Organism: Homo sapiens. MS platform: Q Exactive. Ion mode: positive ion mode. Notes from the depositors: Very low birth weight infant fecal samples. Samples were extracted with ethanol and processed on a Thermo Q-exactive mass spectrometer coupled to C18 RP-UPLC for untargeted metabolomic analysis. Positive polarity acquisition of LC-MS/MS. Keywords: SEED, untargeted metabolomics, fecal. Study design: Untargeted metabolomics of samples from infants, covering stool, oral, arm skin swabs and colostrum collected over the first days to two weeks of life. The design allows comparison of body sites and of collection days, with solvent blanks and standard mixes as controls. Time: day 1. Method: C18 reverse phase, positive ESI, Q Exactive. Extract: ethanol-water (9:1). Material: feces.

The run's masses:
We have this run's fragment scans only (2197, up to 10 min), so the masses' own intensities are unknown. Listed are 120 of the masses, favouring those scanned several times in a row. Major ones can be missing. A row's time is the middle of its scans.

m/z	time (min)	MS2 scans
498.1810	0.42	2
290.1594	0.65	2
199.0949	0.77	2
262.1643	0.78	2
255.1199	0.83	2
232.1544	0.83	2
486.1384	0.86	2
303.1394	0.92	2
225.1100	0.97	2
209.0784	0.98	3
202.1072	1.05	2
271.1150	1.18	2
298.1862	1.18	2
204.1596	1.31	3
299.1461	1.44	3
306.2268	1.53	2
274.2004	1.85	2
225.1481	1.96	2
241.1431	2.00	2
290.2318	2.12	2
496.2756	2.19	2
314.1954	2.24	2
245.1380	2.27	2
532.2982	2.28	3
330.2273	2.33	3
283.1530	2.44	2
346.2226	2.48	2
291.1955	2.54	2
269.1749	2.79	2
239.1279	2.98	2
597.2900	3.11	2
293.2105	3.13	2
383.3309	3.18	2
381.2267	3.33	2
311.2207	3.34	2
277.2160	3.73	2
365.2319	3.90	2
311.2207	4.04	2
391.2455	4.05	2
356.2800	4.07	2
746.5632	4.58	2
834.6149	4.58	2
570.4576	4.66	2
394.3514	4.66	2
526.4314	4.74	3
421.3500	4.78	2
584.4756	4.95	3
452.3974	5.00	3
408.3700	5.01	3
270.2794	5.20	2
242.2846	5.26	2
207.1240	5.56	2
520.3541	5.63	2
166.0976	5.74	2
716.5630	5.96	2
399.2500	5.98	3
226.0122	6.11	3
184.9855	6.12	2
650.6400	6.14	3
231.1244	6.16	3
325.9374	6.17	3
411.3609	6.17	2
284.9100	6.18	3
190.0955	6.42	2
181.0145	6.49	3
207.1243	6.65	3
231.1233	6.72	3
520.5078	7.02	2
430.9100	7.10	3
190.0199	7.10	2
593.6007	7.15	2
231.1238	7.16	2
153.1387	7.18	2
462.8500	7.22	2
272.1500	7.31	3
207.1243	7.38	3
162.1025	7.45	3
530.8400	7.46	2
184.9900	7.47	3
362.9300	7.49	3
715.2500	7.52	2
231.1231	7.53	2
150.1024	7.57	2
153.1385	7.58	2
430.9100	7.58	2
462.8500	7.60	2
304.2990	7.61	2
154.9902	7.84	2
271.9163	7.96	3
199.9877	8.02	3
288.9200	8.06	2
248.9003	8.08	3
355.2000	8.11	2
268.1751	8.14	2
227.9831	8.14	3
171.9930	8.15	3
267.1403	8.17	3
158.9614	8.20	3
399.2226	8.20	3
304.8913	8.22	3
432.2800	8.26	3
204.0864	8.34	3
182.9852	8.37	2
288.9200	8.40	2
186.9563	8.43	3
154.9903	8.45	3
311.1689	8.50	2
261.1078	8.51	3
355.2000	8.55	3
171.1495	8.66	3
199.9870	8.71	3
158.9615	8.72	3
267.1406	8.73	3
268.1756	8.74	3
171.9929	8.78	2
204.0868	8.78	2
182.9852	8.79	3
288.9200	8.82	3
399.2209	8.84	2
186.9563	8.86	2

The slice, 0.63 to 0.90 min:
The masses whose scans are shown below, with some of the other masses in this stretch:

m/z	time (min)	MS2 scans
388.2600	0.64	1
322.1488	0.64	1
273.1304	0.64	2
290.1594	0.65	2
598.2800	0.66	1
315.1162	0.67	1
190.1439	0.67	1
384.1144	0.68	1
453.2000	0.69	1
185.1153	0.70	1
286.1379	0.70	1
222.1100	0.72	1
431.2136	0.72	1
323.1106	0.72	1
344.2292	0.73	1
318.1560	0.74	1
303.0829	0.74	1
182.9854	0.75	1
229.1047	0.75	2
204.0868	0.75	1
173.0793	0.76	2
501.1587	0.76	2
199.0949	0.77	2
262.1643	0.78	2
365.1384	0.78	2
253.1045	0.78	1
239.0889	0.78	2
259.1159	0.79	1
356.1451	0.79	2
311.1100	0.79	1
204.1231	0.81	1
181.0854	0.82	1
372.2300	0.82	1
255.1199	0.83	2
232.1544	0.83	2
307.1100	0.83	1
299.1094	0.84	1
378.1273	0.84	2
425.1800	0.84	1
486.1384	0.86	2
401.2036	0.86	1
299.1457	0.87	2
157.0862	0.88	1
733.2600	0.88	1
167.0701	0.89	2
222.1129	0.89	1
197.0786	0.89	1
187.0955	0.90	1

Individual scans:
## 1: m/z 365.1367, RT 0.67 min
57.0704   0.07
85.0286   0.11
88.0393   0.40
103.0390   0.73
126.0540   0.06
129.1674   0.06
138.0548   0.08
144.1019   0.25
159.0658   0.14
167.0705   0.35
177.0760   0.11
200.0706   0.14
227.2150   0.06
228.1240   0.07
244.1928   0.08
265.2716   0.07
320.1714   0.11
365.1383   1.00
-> Tentative composition C20H22NaO5+. This scan alone may not settle the call. Estimated probability 0.77.
Fragment ions: 57.0704: C4H9+; 85.0286: C4H5O2+; 103.0390: C4H7O3+; 159.0658: C7H11O4+; 167.0705: C9H11O3+; 177.0760: C7H13O5+; 365.1383: C20H22NaO5+ (precursor)

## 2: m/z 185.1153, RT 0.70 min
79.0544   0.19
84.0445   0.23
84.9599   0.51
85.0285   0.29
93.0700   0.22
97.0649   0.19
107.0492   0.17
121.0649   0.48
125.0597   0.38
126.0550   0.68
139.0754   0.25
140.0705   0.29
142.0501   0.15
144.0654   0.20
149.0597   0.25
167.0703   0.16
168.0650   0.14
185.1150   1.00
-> Not annotated.

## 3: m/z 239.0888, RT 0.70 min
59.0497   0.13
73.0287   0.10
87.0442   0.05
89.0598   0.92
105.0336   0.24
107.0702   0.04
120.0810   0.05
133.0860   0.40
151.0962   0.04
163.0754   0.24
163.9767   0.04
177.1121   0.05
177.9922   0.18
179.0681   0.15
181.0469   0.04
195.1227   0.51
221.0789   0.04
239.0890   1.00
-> Tentative composition C10H16NaO5+. This scan alone may not settle the call. Estimated probability 0.75.
Fragment ions: 59.0497: C3H7O+; 73.0287: C3H5O2+; 87.0442: C4H7O2+; 89.0598: C4H9O2+; 105.0336: C7H5O+; 133.0860: C6H13O3+; 151.0962: C6H15O4+ (loss of C4HNaO); 163.0754: C10H11O2+; 179.0681: C8H12NaO3+ (loss of C2H4O2); 181.0469: C7H10NaO4+ (loss of C3H6O); 221.0789: C10H14NaO4+ (loss of H2O); 239.0890: C10H16NaO5+ (precursor)

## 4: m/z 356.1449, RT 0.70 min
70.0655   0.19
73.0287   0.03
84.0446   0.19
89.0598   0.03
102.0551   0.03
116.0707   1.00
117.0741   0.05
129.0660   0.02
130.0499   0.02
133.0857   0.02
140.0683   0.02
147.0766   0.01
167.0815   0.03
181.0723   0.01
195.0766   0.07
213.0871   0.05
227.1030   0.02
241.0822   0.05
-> C15H22N3O7+; most likely C15H21N3O7 as [M+H]+. No structure assigned. Estimated probability 0.73.
Fragment ions: 70.0655: C4H8N+; 84.0446: C4H6NO+; 116.0707: C5H10NO2+; 195.0766: C9H11N2O3+; 213.0871: C9H13N2O4+; 241.0822: C10H13N2O5+
Possible structures (probability): Glu-Glu-Pro, NC(CCC(=O)O)C(=O)NC(CCC(=O)O)C(=O)N1CCCC1C(=O)O as [M+H-H2O]+, p=18%; O=C(O)CCC(NC(=O)C1CCC(=O)N1)C(=O)N1CCCC1C(=O)O as [M+H]+ (in silico), p=13%; not listed, p=69%

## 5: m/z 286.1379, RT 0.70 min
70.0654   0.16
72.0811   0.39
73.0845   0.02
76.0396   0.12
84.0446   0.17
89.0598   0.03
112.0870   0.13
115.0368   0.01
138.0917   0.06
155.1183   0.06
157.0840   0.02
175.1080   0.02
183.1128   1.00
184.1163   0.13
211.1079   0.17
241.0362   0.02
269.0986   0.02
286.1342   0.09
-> Ion formula C12H20N3O5+; adduct and structure open. Estimated probability 1.00.
Fragment ions: 70.0654: C4H8N+; 72.0811: C4H10N+; 76.0396: C2H6NO2+; 84.0446: C4H6NO+; 112.0870: C5H10N3+; 138.0917: C8H12NO+; 155.1183: C8H15N2O+; 183.1128: C9H15N2O2+; 211.1079: C10H15N2O3+ (loss of C2H5NO2)
Possible structures for C12H21N3O6 [M+H-H2O]+ (probability): Glu-Val-Gly, CC(C)C(NC(=O)C(N)CCC(=O)O)C(=O)NCC(=O)O, p=19%; not listed, p=81%

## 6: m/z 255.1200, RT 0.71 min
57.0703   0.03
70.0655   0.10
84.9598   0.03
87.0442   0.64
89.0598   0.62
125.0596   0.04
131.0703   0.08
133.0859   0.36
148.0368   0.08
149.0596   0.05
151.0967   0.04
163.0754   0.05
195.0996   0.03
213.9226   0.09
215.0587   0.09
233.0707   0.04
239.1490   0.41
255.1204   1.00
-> By mass alone: 89.0598 C4H9O2+, 87.0442 C4H7O2+.

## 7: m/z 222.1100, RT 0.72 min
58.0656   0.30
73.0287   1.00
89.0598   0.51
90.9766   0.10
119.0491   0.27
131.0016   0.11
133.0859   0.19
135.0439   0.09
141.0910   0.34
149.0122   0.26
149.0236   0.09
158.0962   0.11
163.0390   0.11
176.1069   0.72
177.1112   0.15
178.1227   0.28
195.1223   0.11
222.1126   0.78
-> C12H16NO3+; most likely C12H15NO3 as [M+H]+. No structure assigned. Estimated probability 0.85.
Fragment ions: 58.0656: C3H8N+; 73.0287: C3H5O2+; 119.0491: C8H7O+; 135.0439: C8H7O2+ (loss of C4H9NO); 141.0910: C8H13O2+ (loss of C4H3NO); 149.0236: C8H5O3+ (loss of C4H11N); 158.0962: C11H12N+ (loss of CH2O2 + H2O); 163.0390: C9H7O3+ (loss of C3H9N); 176.1069: C11H14NO+ (loss of CH2O2); 178.1227: C11H16NO+ (loss of CO2); 222.1126: C12H16NO3+ (precursor)

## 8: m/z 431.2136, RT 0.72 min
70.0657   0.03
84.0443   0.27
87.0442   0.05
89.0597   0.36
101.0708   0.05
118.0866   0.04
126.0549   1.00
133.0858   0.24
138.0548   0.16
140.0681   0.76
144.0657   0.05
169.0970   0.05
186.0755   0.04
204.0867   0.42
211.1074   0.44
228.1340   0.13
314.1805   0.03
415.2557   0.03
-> Tentative composition C18H31N4O8+. Estimated probability 0.53.
Fragment ions: 84.0443: C4H6NO+; 87.0442: C4H7O2+; 89.0597: C4H9O2+; 101.0708: C4H9N2O+; 118.0866: C5H12NO2+; 126.0549: C6H8NO2+; 133.0858: C6H13O3+; 138.0548: C7H8NO2+; 144.0657: C6H10NO3+; 169.0970: C8H13N2O2+; 204.0867: C8H14NO5+; 211.1074: C10H15N2O3+; 228.1340: C10H18N3O3+

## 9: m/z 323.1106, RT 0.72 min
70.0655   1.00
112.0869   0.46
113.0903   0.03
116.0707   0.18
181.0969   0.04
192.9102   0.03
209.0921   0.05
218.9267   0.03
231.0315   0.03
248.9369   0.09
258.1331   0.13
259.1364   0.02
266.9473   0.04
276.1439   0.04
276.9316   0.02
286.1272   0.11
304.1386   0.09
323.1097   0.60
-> By mass alone: 116.0707 C5H10NO2+, 70.0655 C4H8N+.

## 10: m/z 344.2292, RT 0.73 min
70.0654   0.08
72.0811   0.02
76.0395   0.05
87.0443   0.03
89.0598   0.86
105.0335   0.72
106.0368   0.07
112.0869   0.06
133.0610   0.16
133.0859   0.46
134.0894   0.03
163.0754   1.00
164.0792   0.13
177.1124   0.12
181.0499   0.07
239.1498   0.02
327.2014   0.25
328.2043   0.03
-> Likely heptaethylene glycol, OCCOCCOCCOCCOCCOCCOCCO (C14H30O8, [M+NH4]+). Estimated probability 0.87.
Fragment ions: 89.0598: C4H9O2+ from *CCOCCO; 105.0335: C7H5O+; 133.0859: C6H13O3+ from *CCOCCOCCO; 163.0754: C10H11O2+; 177.1124: C8H17O4+ from *CCOCCOCCOCCO; 327.2014: C14H31O8+ (loss of NH3)
Possible structures for C14H30O8 [M+NH4]+ (probability): heptaethylene glycol, OCCOCCOCCOCCOCCOCCOCCO, p=87%; not listed, p=13%

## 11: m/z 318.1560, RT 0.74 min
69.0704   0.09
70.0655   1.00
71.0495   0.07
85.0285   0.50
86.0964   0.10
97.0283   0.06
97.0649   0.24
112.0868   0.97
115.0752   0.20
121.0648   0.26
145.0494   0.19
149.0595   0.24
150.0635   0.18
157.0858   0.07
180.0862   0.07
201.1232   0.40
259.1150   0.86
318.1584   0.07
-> Tentative composition C14H24NO7+. This scan alone may not settle the call. Estimated probability 0.83.
Fragment ions: 69.0704: C5H9+; 71.0495: C4H7O+; 85.0285: C4H5O2+; 97.0283: C5H5O2+; 97.0649: C6H9O+; 115.0752: C6H11O2+; 121.0648: C8H9O+; 145.0494: C6H9O4+; 149.0595: C9H9O2+; 157.0858: C8H13O3+; 180.0862: C6H14NO5+; 318.1584: C14H24NO7+ (precursor)

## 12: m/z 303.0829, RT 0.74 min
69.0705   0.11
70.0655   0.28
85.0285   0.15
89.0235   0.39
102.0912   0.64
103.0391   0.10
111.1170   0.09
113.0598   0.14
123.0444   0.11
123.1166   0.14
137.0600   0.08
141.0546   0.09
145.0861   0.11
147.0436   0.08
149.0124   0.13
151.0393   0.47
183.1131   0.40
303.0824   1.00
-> By mass alone: 103.0391 C4H7O3+, 89.0235 C3H5O3+, 85.0285 C4H5O2+, 70.0655 C4H8N+, 69.0705 C5H9+. Formula candidates: C11H15N2O8+, score 0.42; C12H19N2O3S2+, score 0.14.

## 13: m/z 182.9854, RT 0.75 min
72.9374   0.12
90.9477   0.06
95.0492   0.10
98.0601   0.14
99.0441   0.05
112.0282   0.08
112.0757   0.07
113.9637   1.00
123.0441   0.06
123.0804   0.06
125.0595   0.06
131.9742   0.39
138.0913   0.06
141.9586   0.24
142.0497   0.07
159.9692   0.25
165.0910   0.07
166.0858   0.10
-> Probably not a sample metabolite as such: iron adduct ion, FeC5H7N2O2+. This scan alone may not settle the call. Estimated probability 0.92.

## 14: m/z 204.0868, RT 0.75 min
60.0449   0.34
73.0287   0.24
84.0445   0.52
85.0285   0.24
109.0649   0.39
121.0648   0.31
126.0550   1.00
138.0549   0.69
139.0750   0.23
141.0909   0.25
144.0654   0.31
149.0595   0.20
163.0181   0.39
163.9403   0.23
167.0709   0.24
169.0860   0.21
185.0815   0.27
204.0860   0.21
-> [M+H-H2O]+ of C8H15NO6; probably N-acetylglucosamine, CC(=O)NC1C(O)OC(CO)C(O)C1O or a near isomer. Estimated probability 0.81.
Fragment ions: 60.0449: C2H6NO+; 73.0287: C3H5O2+; 84.0445: C4H6NO+; 85.0285: C4H5O2+; 109.0649: C7H9O+ (loss of CH5NO4); 126.0550: C6H8NO2+ (loss of C2H6O3); 138.0549: C7H8NO2+; 144.0654: C6H10NO3+ (loss of C2H4O2); 204.0860: C8H14NO5+ (precursor)
Possible structures for C8H15NO6 [M+H-H2O]+ (probability): N-acetylglucosamine, CC(=O)NC1C(O)OC(CO)C(O)C1O, p=46%; N-Acetyl-D-Mannosamine, CC(=O)NC(C=O)C(O)C(O)C(O)CO, p=6%; N-Acetyl-glucopyranosylamine, CC(=O)NC1OC(CO)C(O)C(O)C1O, p=4%; not listed, p=44%

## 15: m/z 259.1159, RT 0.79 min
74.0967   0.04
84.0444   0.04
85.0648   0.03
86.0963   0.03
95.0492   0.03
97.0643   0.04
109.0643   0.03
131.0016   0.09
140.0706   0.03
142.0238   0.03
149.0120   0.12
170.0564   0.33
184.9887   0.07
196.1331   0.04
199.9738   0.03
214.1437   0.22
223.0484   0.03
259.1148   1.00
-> Precursor loses C6H10O5 to 97.0643. By mass alone: 86.0963 C5H12N+, 84.0444 C4H6NO+, 74.0967 C4H12N+.

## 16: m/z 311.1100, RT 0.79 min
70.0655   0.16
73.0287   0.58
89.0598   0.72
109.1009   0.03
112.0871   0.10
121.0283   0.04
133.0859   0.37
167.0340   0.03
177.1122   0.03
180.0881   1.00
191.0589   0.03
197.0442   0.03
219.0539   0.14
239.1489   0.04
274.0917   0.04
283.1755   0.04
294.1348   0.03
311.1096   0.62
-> By mass alone: 89.0598 C4H9O2+, 73.0287 C3H5O2+, 70.0655 C4H8N+.

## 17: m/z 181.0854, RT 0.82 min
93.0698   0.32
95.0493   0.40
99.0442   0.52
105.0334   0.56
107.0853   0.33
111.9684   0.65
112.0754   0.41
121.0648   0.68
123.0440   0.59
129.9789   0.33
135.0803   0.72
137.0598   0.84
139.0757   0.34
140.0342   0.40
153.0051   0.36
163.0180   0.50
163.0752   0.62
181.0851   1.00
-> Precursor loses H2O to 163.0752, C2H2O to 139.0757, CH2O2 to 135.0803, C2H4O2 to 121.0648. By mass alone: 107.0853 C8H11+, 93.0698 C7H9+.

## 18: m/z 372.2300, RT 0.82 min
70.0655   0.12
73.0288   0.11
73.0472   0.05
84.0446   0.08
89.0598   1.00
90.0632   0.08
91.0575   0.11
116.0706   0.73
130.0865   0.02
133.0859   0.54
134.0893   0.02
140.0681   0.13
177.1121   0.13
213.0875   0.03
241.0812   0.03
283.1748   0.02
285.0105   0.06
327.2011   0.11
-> By mass alone: 116.0706 C5H10NO2+, 89.0598 C4H9O2+, 84.0446 C4H6NO+, 73.0288 C3H5O2+, 70.0655 C4H8N+.

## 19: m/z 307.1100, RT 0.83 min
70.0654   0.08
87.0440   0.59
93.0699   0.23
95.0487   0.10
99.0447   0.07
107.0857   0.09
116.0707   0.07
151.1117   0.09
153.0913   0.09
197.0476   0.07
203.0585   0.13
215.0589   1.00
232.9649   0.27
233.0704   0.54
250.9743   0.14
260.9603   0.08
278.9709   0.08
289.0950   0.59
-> By mass alone: 116.0707 C5H10NO2+, 107.0857 C8H11+, 99.0447 C5H7O2+, 93.0699 C7H9+, 87.0440 C4H7O2+, 70.0654 C4H8N+.

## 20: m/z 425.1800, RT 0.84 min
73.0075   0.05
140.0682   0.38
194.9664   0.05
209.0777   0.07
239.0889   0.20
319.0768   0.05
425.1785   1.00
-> Tentative composition C19H30NaO9+. This ion alone may not settle the call.

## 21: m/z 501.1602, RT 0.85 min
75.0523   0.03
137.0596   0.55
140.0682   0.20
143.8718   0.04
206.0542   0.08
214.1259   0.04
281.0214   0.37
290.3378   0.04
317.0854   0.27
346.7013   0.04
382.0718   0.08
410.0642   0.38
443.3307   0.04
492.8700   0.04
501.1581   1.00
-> C20H30NaO13+; most likely C20H30O13 as [M+Na]+. No structure assigned. Estimated probability 0.91. Class: Organooxygen compounds. This scan alone may not settle the call.
Fragment ions: 137.0596: C8H9O2+; 206.0542: C9H11NaO4+•; 501.1581: C20H30NaO13+ (precursor)

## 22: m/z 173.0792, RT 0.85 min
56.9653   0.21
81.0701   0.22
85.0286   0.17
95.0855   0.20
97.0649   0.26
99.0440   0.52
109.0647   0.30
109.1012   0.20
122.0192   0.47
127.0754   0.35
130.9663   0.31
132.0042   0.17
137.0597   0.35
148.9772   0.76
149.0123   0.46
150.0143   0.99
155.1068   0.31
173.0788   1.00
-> Tentative composition C6H14NaO4+. This spectrum alone may not be enough to confirm it. Much of the strong signal is not assigned to this ion.

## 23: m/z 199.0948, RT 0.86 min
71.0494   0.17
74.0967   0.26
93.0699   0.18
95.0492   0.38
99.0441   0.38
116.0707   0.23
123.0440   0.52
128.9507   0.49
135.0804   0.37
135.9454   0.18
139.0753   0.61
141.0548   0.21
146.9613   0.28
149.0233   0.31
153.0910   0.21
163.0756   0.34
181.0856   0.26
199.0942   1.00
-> By mass alone: 93.0699 C7H9+.

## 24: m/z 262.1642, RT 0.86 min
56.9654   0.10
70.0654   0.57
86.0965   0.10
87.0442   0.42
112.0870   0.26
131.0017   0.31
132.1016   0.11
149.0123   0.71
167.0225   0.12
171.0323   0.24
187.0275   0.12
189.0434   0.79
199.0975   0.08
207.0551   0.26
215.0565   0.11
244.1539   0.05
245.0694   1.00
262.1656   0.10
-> Ion formula C12H24NO5+; adduct and structure open. This scan alone may not settle the call. Much of the strong signal is not assigned to this ion.

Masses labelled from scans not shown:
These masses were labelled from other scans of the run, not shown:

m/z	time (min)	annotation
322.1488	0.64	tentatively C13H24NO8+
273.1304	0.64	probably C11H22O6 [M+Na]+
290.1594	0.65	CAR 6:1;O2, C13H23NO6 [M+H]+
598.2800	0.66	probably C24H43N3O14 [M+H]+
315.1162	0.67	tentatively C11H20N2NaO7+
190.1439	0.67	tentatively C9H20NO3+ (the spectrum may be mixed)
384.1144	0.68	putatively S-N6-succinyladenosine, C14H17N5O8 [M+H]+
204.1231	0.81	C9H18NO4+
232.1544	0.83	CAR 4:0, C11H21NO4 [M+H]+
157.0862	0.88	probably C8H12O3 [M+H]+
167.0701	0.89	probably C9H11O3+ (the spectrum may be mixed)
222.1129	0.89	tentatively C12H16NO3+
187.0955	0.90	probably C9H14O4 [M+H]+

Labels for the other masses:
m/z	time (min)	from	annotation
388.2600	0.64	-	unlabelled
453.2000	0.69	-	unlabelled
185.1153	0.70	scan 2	unlabelled
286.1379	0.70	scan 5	C12H20N3O5+
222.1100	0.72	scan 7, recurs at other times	probably C12H15NO3 [M+H]+ (perhaps background, or a peak's tail)
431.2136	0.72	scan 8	tentatively C18H31N4O8+
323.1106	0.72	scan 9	unlabelled
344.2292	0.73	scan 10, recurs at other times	likely heptaethylene glycol, C14H30O8 [M+NH4]+, usually a lab contaminant (perhaps background, or a peak's tail)
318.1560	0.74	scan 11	tentatively C14H24NO7+
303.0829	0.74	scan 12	unlabelled
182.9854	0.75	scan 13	probably an iron adduct ion
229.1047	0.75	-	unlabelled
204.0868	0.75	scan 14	likely N-acetylglucosamine or an isomer, C8H15NO6 [M+H-H2O]+
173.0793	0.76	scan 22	tentatively C6H14NaO4+ (the spectrum may be mixed)
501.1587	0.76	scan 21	probably C20H30O13 [M+Na]+
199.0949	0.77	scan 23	unlabelled
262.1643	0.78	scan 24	probably C12H24NO5+ (the spectrum may be mixed)
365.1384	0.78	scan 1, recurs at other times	tentatively C20H22NaO5+ (perhaps background, or a peak's tail)
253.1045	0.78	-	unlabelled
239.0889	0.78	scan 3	tentatively C10H16NaO5+
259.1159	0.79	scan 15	unlabelled
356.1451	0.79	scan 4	probably C15H21N3O7 [M+H]+
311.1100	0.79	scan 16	unlabelled
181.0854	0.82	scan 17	unlabelled
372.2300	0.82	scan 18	unlabelled
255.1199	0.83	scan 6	unlabelled
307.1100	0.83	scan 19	unlabelled
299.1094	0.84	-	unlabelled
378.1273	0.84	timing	probably [M+Na]+ of the molecule that gives 356.1451 (C15H21N3O7)
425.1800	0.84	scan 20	tentatively C19H30NaO9+
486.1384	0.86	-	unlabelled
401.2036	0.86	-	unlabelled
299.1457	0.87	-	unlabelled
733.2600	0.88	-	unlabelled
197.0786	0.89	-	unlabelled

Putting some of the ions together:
- At 0.79 min, 2 masses probably come from one molecule, C15H21N3O7: 356.1451 [M+H]+ and 378.1273 [M+Na]+.